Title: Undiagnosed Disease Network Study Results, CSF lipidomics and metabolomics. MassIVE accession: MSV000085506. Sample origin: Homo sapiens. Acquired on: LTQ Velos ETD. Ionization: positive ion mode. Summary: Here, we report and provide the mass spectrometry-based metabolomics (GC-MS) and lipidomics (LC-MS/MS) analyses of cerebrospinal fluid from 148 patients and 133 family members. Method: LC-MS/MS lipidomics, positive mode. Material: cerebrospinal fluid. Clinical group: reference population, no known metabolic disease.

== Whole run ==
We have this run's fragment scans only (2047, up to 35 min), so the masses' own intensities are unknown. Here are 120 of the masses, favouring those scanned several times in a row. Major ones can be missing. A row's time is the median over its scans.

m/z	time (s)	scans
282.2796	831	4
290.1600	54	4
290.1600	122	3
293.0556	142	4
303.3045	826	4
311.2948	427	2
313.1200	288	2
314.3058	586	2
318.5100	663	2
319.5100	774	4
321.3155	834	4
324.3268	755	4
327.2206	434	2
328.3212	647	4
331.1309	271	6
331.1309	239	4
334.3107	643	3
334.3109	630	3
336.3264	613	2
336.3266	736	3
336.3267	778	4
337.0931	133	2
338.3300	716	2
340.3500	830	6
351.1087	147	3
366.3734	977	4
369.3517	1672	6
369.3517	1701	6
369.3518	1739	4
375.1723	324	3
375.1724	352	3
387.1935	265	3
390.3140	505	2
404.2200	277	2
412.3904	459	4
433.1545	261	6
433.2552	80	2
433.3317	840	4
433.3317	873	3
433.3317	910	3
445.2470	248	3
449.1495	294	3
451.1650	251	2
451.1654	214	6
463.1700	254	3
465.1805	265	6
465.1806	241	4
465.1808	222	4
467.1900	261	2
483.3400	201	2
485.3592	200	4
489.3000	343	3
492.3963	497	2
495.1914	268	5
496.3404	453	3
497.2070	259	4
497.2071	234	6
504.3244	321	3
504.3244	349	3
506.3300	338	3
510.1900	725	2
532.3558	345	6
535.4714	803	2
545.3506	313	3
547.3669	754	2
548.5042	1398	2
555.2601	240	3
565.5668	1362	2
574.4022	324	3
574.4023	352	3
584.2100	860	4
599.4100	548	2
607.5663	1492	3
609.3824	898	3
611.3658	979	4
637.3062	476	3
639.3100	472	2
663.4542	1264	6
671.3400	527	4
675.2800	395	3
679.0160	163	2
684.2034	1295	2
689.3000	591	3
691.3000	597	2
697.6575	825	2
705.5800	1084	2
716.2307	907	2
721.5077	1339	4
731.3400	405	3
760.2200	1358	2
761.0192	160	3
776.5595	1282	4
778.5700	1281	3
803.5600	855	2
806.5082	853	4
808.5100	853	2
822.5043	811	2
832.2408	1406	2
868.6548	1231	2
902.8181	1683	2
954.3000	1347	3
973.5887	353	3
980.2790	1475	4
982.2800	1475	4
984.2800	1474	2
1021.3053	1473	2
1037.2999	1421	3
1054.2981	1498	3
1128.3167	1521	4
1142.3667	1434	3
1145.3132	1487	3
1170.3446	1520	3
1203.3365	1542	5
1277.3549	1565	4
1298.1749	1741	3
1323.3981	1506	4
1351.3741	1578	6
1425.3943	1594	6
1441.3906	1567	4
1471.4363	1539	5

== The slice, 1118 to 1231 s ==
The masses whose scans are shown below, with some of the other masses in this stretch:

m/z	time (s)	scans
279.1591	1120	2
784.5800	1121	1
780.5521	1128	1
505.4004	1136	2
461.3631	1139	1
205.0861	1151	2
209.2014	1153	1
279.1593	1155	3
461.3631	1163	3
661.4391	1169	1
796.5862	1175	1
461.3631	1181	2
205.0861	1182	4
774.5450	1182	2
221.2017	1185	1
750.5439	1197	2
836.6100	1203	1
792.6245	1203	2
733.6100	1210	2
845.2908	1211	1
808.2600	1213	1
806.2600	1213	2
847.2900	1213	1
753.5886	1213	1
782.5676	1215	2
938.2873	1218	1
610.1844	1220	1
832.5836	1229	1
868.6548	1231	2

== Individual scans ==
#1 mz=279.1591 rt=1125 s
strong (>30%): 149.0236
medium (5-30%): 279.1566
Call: Likely formula C16H22O4 ([M+H]+, ion C16H23O4+). Likely class: Benzene and substituted derivatives. This scan alone may not settle the call.
Peak assignments:
- 149.0236 C8H5O3+
- 279.1566 C16H23O4+ precursor
Candidates for C16H22O4 [M+H]+, with the chance of each:
- Dibutyl phthalate, CCCCOC(=O)c1ccccc1C(=O)OCCCC 25%
- Diisobutyl phthalate, CC(C)COC(=O)c1ccccc1C(=O)OCC(C)C 5%
- Octyl hydrogen phthalate, CCCCCCCCOC(=O)c1ccccc1C(=O)O 5%
- something else 65%

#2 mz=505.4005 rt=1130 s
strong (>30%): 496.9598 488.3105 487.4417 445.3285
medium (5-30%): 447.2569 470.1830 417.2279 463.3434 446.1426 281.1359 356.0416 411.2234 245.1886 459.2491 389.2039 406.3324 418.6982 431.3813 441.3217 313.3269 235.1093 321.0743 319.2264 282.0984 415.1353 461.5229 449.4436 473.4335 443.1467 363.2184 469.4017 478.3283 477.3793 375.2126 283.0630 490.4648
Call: Best ion formula, uncertain: C30H53N2O4+. This scan alone may not settle the call.

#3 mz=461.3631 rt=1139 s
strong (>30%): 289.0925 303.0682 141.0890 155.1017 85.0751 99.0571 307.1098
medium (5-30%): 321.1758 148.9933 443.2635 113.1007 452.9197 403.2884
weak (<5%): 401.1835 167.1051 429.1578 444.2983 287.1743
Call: Best ion formula, uncertain: C29H49O4+. This scan alone may not settle the call. Some main peaks are unassigned, so the spectrum may be mixed.

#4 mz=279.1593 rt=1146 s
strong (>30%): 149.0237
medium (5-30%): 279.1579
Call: Likely formula C16H22O4 ([M+H]+, ion C16H23O4+). Likely class: Benzene and substituted derivatives.
Peak assignments:
- 149.0237 C8H5O3+
- 279.1579 C16H23O4+ precursor

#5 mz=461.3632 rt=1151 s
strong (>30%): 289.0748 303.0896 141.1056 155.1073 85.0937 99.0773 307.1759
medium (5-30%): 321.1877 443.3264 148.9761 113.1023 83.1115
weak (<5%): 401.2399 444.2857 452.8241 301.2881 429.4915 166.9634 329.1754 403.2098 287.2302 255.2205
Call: Best ion formula, uncertain: C29H49O4+. Some main peaks are unassigned, so the spectrum may be mixed.

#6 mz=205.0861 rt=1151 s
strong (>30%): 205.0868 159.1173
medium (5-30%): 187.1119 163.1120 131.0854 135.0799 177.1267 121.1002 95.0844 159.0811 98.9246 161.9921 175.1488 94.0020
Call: Best ion formula, uncertain: C12H13O3+.

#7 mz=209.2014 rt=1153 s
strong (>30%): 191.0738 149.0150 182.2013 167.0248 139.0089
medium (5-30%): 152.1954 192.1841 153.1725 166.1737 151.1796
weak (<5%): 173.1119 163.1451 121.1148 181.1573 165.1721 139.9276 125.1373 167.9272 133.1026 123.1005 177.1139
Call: The ion is C13H25N2+. This scan alone may not settle the call.

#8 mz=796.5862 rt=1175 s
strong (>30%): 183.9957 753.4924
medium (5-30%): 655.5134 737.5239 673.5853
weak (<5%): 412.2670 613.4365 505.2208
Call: Best ion formula, uncertain: C45H83NO8P+.

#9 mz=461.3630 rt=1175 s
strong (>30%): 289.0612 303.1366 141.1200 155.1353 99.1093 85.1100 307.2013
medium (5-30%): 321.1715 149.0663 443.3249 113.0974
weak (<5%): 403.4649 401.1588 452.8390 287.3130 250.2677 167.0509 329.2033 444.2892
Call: Best ion formula, uncertain: C29H49O4+. This scan alone may not settle the call. Some main peaks are unassigned, so the spectrum may be mixed.

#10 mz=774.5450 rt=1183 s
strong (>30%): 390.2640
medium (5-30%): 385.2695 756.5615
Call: Best ion formula, uncertain: C45H77NO7P+.
Peak assignments:
- 390.2640 C23H36NO4+

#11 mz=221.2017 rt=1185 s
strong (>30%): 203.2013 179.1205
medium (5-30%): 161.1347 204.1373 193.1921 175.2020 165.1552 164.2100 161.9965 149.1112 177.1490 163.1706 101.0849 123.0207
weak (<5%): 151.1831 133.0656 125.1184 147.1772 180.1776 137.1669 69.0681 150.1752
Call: Best ion formula, uncertain: C14H25N2+. This scan alone may not settle the call.

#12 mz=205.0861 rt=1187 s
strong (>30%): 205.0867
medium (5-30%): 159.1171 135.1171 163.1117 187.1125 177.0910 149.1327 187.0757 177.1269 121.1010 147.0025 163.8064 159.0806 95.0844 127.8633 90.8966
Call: Best ion formula, uncertain: C12H13O3+. This scan alone may not settle the call.

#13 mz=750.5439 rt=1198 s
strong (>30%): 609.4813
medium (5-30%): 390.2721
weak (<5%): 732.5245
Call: Best ion formula, uncertain: C43H77NO7P+.

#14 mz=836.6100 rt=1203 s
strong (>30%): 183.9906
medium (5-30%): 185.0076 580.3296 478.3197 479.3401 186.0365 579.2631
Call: Best ion formula, uncertain: C48H85NO8P+. What was isolated is the M+2 isotope of that ion.

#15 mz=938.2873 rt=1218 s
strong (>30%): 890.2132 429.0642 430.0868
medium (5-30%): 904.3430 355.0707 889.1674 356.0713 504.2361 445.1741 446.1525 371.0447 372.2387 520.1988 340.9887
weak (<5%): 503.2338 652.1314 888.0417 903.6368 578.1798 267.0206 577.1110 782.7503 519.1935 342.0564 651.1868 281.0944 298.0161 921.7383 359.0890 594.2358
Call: Reads as siloxane background ion. This scan alone may not settle the call.

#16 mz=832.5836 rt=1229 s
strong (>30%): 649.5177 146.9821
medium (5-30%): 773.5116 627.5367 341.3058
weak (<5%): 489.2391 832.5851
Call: Tentatively the lipid PC 38:4 (C46H84NO8P, [M+Na]+).
Peak assignments:
- 146.9821 C2H5NaO4P+
- 341.3058 C21H41O3+
- 489.2391 C25H39NaO6P+
- 627.5367 C41H71O4+
- 773.5116 C43H75NaO8P+ (C3H9N lost)
- 832.5851 C46H84NNaO8P+ precursor

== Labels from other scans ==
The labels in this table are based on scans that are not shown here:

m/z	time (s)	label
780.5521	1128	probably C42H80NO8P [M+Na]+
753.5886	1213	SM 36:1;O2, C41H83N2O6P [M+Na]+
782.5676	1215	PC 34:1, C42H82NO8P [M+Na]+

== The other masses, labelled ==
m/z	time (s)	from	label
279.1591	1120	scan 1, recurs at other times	probably C16H22O4 [M+H]+ (perhaps background, or a peak's tail)
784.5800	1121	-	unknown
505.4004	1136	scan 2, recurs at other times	tentatively C30H53N2O4+ (perhaps background, or a peak's tail)
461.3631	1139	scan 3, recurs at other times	tentatively C29H49O4+ (the spectrum may be mixed) (perhaps background, or a peak's tail)
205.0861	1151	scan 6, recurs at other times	tentatively C12H13O3+ (perhaps background, or a peak's tail)
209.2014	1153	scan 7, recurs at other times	probably C13H25N2+ (perhaps background, or a peak's tail)
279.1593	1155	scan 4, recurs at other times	probably C16H22O4 [M+H]+ (perhaps background, or a peak's tail)
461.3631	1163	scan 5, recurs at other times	tentatively C29H49O4+ (the spectrum may be mixed) (perhaps background, or a peak's tail)
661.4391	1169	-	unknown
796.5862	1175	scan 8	tentatively C45H83NO8P+
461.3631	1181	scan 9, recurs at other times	tentatively C29H49O4+ (the spectrum may be mixed) (perhaps background, or a peak's tail)
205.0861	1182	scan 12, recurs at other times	tentatively C12H13O3+ (perhaps background, or a peak's tail)
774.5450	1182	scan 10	tentatively C45H77NO7P+
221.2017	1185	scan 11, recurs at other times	tentatively C14H25N2+ (perhaps background, or a peak's tail)
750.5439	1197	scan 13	tentatively C43H77NO7P+
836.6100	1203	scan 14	perhaps an isotope peak of C48H85NO8P+
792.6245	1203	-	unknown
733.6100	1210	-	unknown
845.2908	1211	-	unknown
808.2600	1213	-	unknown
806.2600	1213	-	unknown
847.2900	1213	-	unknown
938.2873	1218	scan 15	probably a siloxane background ion
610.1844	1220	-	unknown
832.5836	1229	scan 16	tentatively PC 38:4, C46H84NO8P [M+Na]+
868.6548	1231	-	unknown